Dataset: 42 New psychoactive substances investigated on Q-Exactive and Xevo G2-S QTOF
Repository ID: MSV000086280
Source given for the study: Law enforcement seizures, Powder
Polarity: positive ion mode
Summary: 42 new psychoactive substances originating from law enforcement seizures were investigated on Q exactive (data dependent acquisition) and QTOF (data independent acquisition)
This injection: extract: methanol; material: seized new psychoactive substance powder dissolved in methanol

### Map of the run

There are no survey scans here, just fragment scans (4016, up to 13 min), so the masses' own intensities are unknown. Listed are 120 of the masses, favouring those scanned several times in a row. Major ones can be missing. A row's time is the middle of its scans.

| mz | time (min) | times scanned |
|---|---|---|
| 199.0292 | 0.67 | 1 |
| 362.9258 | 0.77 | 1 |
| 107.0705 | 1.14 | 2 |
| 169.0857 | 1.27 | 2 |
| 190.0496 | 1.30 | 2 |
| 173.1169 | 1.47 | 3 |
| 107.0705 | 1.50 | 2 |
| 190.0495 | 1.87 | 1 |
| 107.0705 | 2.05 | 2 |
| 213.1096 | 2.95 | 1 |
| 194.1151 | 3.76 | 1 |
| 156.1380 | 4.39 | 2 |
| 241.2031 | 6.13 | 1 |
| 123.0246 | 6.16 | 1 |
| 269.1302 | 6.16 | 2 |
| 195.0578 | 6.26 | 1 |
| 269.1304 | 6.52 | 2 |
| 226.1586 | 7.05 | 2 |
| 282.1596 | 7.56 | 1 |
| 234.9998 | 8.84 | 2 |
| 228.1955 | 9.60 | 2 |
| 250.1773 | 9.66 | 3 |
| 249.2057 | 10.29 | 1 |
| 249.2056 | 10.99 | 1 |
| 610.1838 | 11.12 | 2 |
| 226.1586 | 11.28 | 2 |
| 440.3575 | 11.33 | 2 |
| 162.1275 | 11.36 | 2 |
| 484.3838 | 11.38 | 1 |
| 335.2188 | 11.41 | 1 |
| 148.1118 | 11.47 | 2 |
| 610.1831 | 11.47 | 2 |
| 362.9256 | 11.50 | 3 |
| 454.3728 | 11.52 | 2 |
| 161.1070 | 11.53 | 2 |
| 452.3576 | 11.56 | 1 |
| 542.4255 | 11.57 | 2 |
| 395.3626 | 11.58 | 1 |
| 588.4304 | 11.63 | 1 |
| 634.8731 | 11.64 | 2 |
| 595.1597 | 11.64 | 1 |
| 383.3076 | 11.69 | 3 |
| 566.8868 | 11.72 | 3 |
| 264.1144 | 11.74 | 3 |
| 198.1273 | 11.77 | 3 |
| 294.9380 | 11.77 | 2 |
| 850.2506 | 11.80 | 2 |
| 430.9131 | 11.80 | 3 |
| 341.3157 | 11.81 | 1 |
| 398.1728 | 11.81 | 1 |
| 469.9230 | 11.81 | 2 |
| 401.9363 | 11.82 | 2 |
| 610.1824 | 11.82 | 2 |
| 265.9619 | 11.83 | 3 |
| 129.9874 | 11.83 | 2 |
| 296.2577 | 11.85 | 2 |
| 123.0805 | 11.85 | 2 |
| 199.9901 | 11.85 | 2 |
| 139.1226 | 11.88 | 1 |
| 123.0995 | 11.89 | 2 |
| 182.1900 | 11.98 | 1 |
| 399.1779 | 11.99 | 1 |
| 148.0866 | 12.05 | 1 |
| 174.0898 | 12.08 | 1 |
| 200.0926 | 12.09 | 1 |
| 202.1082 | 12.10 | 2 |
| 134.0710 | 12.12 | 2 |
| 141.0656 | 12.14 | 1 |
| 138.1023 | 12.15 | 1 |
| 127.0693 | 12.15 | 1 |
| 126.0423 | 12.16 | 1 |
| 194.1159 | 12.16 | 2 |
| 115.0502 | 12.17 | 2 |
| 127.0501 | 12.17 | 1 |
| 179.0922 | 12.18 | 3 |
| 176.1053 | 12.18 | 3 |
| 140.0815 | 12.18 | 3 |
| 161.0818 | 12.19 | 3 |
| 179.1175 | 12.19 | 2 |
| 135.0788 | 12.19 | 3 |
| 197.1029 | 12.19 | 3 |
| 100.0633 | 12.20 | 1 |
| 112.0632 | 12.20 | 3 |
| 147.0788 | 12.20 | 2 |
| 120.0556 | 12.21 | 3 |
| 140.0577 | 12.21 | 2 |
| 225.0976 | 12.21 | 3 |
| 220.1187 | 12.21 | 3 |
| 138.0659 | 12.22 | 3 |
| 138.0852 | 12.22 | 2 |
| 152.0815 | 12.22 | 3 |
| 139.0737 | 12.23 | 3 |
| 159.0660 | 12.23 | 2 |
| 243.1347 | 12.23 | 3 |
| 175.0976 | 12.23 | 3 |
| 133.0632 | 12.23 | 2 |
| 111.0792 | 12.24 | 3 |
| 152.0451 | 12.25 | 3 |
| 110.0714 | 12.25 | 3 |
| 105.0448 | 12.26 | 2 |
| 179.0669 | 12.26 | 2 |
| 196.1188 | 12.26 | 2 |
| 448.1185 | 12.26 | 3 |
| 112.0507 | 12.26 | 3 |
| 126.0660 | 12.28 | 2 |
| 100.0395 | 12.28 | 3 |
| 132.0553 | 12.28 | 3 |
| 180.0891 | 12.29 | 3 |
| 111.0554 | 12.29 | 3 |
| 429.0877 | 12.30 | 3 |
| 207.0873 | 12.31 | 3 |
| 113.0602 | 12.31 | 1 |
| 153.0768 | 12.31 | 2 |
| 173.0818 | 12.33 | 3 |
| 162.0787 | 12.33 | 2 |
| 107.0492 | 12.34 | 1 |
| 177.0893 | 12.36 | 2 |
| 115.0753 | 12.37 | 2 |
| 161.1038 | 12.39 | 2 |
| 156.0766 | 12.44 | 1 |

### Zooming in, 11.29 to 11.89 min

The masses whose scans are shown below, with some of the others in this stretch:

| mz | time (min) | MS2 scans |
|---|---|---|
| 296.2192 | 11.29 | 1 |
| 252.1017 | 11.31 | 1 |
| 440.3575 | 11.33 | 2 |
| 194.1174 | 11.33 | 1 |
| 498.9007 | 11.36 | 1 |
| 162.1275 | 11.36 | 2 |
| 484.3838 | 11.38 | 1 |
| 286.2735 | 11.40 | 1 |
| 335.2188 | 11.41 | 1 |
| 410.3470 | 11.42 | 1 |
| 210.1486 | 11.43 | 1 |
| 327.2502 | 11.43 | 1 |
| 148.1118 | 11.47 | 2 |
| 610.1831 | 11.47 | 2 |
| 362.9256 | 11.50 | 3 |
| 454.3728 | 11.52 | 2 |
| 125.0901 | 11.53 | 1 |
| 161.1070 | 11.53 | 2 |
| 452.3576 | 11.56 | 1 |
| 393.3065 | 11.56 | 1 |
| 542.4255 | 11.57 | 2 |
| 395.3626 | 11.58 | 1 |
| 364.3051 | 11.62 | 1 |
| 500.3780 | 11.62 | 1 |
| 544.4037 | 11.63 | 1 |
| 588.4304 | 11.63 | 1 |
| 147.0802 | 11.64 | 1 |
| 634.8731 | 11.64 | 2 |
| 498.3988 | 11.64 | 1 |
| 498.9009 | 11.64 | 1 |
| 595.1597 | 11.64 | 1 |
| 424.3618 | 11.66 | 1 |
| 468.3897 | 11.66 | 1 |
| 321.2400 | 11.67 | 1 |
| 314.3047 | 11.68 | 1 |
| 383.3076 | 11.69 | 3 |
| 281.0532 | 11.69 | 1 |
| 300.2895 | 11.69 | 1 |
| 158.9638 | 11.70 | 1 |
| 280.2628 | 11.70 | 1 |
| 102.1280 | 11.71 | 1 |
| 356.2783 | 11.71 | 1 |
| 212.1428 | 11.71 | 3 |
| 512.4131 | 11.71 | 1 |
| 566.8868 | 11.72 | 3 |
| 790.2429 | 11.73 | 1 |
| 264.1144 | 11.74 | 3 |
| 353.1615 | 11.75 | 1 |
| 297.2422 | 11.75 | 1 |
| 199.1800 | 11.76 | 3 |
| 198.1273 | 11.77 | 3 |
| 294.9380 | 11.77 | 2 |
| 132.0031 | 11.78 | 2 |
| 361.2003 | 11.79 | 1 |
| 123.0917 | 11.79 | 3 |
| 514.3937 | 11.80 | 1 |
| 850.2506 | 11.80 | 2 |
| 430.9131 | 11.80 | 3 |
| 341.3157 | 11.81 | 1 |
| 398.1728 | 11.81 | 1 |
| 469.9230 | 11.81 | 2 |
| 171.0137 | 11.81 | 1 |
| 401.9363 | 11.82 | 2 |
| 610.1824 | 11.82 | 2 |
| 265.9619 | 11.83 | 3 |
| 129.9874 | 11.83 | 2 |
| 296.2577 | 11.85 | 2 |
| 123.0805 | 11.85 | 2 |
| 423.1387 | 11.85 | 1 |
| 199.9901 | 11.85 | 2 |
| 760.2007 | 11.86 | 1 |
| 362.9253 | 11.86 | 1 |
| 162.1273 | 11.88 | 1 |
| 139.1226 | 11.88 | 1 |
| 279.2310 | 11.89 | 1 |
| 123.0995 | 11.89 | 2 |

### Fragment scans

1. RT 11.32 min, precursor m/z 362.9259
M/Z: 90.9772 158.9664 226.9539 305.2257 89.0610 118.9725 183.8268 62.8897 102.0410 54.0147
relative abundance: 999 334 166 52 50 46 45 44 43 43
Likely salt cluster ion. Confidence 0.94.

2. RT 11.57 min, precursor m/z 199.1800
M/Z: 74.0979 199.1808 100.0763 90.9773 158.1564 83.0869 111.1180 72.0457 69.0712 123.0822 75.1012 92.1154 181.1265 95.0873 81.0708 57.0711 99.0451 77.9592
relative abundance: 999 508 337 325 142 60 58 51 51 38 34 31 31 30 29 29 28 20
Likely formula C11H22N2O ([M+H]+, ion C11H23N2O+). Confidence 0.91. Class: Organic carbonic acids and derivatives.
Ranked candidates for C11H22N2O [M+H]+: 0.20 3-cyclohexyl-1,1-diethylurea, CCN(CC)C(=O)NC1CCCCC1 | 0.80 not listed

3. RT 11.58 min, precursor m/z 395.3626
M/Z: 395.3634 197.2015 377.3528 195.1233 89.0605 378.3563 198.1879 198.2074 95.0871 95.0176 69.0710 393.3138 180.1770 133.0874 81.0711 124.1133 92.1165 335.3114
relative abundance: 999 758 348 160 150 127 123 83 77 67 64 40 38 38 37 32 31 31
Ion formula probably C24H47N2O2+. Confidence 0.78.
Ranked candidates for C24H46N2O2 [M+H]+: 0.35 1,14-diazacyclohexacosane-2,15-dione, O=C1CCCCCCCCCCCNC(=O)CCCCCCCCCCCN1 | 0.65 not listed

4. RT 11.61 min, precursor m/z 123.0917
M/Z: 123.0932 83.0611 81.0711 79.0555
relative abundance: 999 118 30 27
Likely formula C7H10N2 ([M+H]+, ion C7H11N2+). Confidence 0.95.

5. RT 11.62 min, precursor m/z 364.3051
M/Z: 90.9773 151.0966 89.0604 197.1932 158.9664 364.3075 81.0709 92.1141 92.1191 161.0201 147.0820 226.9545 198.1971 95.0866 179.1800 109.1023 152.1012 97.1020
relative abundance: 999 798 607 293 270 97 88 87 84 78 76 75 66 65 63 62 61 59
Likely formula C19H38O5 ([M+NH4]+, ion C19H42NO5+). Much of the strong signal is not assigned to this ion.

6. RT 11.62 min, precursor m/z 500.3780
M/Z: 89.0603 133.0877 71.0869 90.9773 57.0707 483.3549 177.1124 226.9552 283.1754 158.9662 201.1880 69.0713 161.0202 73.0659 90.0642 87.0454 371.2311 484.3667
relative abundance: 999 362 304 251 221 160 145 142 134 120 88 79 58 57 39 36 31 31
[M+NH4]+ of C24H50O9; best candidate, uncertain: CCCCCCCCOCCOCCOCCOCCOCCOCCOCCOCCO. Confidence 0.63. Class: Organooxygen compounds.
Ranked candidates for C24H50O9 [M+NH4]+: 0.63 CCCCCCCCOCCOCCOCCOCCOCCOCCOCCOCCO | 0.37 not listed

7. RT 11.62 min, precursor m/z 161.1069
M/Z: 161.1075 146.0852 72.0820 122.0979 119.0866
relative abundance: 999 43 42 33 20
Composition C10H13N2+; not identified further. Confidence 0.93.
Ranked candidates: 0.29 1,2,4-trimethylpyrrolo[3,2-b]pyridin-4-ium, Cc1cc2c(ccc[n+]2C)n1C as [M]+ | 0.06 1,2,3-trimethylpyrrolo[1,2-a]pyrazin-2-ium, Cc1cn2cccc2c(C)[n+]1C as [M]+ | 0.05 3-methyl-6-propan-2-ylpyrrolo[3,4-c]pyrrole, CC1=C2C=NC(C(C)C)=C2C=N1 as [M+H]+ | 0.60 not listed

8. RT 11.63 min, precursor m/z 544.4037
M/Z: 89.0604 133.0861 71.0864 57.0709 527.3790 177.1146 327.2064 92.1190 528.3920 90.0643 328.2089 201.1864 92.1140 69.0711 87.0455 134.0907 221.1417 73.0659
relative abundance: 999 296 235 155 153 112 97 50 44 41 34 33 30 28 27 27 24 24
[M+NH4]+ of C26H54O10; best candidate, uncertain: CCCCCCCCOCCOCCOCCOCCOCCOCCOCCOCCOCCO. Confidence 0.56. Class: Organooxygen compounds.
Ranked candidates for C26H54O10 [M+NH4]+: 0.56 CCCCCCCCOCCOCCOCCOCCOCCOCCOCCOCCOCCO | 0.07 CCCCC(CC)COCCOCCOCCOCCOCCOCCOCCOCCOCCO | 0.37 not listed

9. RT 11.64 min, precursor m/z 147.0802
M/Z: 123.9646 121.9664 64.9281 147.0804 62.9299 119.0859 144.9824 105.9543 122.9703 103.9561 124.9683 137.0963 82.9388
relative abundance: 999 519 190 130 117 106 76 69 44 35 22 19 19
Likely inorganic or metal-containing ion. Confidence 0.80.

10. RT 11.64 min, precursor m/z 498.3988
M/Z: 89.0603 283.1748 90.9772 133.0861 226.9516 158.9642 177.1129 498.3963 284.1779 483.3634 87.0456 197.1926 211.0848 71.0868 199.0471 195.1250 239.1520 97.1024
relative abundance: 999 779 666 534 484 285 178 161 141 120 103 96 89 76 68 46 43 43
Ion formula probably C25H56NO8+. Confidence 0.67.
Ranked candidates for C25H52O8 [M+NH4]+: 0.09 OCCCCCCCCCCCCCOCCOCCOCCOCCOCCOCCO (in silico) | 0.03 CCCCCCCCCCCC(O)COCCOCCOCCOCCOCCOCCO (in silico) | 0.88 not listed

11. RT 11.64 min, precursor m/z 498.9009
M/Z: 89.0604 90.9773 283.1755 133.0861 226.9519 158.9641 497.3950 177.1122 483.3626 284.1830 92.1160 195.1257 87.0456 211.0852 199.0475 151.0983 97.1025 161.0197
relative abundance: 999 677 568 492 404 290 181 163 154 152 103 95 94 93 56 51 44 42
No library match. No confident formula. Fragments with one fitting formula: 89.0604 C4H9O2+, 87.0456 C4H7O2+. Possible markers: 89.0604 (polyethylene glycol unit).

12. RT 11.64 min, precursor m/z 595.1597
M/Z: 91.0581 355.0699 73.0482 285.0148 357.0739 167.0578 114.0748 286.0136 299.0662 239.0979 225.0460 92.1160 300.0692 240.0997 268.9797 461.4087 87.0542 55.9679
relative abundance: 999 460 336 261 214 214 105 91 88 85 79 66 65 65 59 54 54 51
Likely siloxane background ion. Confidence 0.95.

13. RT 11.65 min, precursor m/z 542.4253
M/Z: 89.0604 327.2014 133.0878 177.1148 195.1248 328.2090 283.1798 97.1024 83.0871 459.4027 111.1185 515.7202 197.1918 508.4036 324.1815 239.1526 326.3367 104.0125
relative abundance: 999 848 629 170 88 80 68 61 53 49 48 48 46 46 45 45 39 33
Ion formula probably C27H60NO9+. Confidence 0.83.

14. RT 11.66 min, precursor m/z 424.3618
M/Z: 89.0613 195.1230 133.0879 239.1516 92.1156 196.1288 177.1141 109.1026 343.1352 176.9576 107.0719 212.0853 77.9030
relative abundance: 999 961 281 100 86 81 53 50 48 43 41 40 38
Ion formula probably C22H50NO6+. Confidence 0.74. Class: Organooxygen compounds.

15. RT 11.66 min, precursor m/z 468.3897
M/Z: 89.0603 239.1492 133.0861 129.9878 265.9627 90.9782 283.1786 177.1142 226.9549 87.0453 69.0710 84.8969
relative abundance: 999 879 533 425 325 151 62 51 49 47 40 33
Likely formula C24H50O7 ([M+NH4]+, ion C24H54NO7+). Confidence 0.84.
Ranked candidates for C24H50O7 [M+NH4]+: 0.08 OCCCCCCCCCCCCCCOCCOCCOCCOCCOCCO (in silico) | 0.06 CCCCCCCCCCCCC(O)COCCOCCOCCOCCOCCO | 0.04 Hexaethylene glycol monododecyl ether, CCCCCCCCCCCCOCCOCCOCCOCCOCCOCCO | 0.82 not listed

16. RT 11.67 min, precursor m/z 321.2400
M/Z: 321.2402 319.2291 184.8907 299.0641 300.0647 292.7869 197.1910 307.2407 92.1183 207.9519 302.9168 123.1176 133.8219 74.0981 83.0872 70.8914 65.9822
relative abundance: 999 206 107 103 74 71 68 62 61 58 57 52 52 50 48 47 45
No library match. No confident formula. Fragments with one fitting formula: 123.1176 C9H15+, 83.0872 C6H11+, 74.0981 C4H12N+.

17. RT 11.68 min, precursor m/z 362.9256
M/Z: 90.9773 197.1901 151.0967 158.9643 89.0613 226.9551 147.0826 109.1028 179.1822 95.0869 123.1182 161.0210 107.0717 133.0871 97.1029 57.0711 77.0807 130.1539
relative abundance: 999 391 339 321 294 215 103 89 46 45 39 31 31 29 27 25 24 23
Likely salt cluster ion. A better scan would help confirm this. Confidence 0.78.

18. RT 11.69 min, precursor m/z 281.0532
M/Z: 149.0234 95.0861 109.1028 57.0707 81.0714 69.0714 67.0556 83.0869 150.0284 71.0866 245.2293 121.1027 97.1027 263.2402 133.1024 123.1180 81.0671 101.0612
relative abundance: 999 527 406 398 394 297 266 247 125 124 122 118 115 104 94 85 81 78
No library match. Ranked ion formulas (unconfirmed): C8H14N2O7P+ 0.27; C11H15NaO5P+ 0.12. Fragments with one fitting formula: 101.0612 C5H9O2+, 71.0866 C5H11+, 69.0714 C5H9+, 67.0556 C5H7+, 57.0707 C4H9+.

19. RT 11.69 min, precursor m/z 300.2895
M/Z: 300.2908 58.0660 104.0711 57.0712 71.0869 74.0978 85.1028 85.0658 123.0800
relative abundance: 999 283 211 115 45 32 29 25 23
Composition C18H38NO2+; not identified further. Confidence 1.00.
Ranked candidates: 0.06 laurcetium, CCCCCCCCCCCC[N+](C)(C)CC(=O)OCC as [M]+ | 0.04 carboxymethyl-dimethyl-tetradecylazanium, CCCCCCCCCCCCCC[N+](C)(C)CC(=O)O as [M+H]+ | 0.90 not listed

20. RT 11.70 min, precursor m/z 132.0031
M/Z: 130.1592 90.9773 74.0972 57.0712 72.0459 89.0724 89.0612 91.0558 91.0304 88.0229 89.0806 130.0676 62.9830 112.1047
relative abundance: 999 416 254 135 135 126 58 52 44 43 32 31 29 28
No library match. No confident formula.

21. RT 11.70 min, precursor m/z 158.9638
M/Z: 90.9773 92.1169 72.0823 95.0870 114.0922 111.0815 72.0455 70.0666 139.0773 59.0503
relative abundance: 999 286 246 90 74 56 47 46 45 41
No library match. No confident formula.

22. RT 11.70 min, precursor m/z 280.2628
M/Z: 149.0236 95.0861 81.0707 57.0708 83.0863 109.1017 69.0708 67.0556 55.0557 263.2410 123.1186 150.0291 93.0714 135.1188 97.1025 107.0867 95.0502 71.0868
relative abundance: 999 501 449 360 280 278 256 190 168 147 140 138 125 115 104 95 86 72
Composition C18H34NO+; not identified further. Confidence 0.96.

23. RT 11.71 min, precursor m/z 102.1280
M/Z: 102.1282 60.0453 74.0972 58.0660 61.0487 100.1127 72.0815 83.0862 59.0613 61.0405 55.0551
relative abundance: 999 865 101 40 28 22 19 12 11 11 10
Likely formula C6H15N ([M+H]+, ion C6H16N+).

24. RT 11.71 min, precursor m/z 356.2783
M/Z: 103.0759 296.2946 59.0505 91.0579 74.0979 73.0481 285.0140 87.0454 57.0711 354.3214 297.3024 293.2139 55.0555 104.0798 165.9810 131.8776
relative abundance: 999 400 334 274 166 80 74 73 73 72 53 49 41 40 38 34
Ion formula probably C20H38NO4+. Confidence 0.55.

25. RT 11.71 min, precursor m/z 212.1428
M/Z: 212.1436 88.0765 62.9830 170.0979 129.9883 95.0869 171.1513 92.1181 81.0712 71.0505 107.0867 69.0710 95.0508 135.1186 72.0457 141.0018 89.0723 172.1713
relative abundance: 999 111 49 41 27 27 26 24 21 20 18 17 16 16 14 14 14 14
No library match. No confident formula. Fragments with one fitting formula: 107.0867 C8H11+, 95.0869 C7H11+, 95.0508 C6H7O+, 81.0712 C6H9+, 69.0710 C5H9+.

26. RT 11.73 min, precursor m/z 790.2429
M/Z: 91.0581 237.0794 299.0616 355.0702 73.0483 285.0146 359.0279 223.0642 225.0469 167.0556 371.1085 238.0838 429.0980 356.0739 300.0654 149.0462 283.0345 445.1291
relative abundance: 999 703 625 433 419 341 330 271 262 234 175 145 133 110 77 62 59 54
Likely siloxane background ion. Confidence 0.95.

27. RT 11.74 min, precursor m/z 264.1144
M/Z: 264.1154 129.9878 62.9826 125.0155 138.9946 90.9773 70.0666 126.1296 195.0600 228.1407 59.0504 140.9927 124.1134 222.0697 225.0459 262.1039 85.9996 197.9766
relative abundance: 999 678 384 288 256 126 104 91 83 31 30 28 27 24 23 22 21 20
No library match. No confident formula. Fragments with one fitting formula: 126.1296 C8H16N+, 70.0666 C4H8N+. Possible markers: 70.0666 (proline immonium).

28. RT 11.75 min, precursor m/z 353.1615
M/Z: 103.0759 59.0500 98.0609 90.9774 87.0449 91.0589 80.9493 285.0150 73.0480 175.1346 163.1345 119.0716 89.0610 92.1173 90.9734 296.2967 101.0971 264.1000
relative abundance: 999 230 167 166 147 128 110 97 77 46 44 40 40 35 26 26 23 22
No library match. Ranked ion formulas (unconfirmed): C17H26N2O4P+ 0.12. Fragments with one fitting formula: 87.0449 C4H7O2+, 59.0500 C3H7O+.

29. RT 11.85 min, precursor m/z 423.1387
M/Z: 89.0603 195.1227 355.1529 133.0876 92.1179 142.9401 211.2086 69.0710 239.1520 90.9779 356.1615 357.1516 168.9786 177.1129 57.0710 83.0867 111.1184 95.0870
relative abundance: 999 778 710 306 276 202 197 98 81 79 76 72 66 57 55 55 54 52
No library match. No confident formula. Fragments with one fitting formula: 111.1184 C8H15+, 89.0603 C4H9O2+, 83.0867 C6H11+, 69.0710 C5H9+, 57.0710 C4H9+. Possible markers: 89.0603 (polyethylene glycol unit).

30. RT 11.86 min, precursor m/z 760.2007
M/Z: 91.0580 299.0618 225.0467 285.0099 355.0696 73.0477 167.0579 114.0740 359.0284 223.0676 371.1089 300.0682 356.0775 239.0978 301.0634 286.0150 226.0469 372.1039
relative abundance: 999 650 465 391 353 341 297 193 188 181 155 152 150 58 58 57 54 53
Likely siloxane background ion. Confidence 0.95.

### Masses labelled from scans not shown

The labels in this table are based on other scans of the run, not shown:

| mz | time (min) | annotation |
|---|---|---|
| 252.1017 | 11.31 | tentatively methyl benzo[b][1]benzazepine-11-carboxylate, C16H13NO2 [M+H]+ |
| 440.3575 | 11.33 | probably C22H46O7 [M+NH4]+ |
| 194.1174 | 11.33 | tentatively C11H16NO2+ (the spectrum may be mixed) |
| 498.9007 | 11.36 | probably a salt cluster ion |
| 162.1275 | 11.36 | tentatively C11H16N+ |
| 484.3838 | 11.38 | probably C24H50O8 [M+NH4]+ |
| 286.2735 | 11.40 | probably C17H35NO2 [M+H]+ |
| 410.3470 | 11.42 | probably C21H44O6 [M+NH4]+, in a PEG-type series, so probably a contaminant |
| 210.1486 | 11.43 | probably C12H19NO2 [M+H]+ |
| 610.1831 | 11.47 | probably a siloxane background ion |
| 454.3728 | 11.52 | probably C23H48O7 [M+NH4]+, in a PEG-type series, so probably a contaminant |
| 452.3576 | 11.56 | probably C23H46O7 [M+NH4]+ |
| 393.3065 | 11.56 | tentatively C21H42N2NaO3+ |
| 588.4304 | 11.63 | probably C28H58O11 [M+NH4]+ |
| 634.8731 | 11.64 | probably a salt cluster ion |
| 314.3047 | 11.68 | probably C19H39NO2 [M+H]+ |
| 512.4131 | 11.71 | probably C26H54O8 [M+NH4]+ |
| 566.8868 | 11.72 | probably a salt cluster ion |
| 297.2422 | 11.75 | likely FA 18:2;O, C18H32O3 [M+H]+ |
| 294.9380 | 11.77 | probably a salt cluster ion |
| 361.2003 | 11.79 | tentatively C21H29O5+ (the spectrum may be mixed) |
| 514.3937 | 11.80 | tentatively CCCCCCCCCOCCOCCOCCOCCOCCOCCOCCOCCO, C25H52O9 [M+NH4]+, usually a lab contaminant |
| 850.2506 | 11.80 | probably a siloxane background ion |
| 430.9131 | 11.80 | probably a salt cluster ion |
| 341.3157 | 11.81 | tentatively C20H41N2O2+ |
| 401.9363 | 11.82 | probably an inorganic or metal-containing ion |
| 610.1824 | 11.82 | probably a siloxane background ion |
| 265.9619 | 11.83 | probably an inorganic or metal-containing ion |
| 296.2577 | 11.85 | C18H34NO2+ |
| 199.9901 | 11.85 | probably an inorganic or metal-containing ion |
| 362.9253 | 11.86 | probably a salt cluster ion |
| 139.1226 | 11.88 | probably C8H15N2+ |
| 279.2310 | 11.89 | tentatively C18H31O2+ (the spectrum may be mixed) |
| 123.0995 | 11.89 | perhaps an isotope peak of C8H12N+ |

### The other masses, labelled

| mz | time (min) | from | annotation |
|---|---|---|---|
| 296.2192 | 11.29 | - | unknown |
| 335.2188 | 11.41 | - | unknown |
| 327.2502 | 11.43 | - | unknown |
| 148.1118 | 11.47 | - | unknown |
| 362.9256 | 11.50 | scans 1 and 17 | probably a salt cluster ion |
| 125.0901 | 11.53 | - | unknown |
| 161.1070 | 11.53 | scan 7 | C10H13N2+ |
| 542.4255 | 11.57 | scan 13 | tentatively C27H60NO9+, in a PEG-type series, so probably a contaminant |
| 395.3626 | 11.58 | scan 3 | tentatively C24H47N2O2+ |
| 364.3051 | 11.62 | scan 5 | probably C19H38O5 [M+NH4]+ (the spectrum may be mixed) |
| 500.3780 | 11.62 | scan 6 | tentatively CCCCCCCCOCCOCCOCCOCCOCCOCCOCCOCCO, C24H50O9 [M+NH4]+, usually a lab contaminant |
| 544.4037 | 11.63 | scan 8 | tentatively CCCCCCCCOCCOCCOCCOCCOCCOCCOCCOCCOCCO, C26H54O10 [M+NH4]+, usually a lab contaminant |
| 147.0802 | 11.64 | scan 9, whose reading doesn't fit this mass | unknown |
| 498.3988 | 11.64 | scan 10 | tentatively C25H56NO8+, in a PEG-type series, so probably a contaminant |
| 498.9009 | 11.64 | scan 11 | unknown |
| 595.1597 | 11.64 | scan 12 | probably a siloxane background ion |
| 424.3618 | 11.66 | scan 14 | tentatively C22H50NO6+ |
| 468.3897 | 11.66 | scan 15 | probably C24H50O7 [M+NH4]+ |
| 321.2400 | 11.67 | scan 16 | unknown |
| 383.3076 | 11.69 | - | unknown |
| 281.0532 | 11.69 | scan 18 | unknown |
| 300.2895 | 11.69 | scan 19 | C18H38NO2+ |
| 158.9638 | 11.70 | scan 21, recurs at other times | unknown (perhaps background, or a peak's tail) |
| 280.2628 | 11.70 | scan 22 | C18H34NO+ |
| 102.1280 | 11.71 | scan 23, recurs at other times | probably C6H15N [M+H]+ (perhaps background, or a peak's tail) |
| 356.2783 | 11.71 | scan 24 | tentatively C20H38NO4+ |
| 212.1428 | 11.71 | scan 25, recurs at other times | unknown (perhaps background, or a peak's tail) |
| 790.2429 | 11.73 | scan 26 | probably a siloxane background ion |
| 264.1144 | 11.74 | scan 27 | unknown |
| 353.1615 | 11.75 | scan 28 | unknown |
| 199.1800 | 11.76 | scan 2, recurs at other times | probably C11H22N2O [M+H]+ (perhaps background, or a peak's tail) |
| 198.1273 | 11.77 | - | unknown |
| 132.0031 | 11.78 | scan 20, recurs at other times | unknown (perhaps background, or a peak's tail) |
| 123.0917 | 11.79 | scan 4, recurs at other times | probably C7H10N2 [M+H]+ (perhaps background, or a peak's tail) |
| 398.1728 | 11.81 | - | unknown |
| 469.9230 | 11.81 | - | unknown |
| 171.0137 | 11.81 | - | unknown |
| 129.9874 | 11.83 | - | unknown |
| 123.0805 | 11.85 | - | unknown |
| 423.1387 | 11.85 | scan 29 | unknown |
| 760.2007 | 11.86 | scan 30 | probably a siloxane background ion |
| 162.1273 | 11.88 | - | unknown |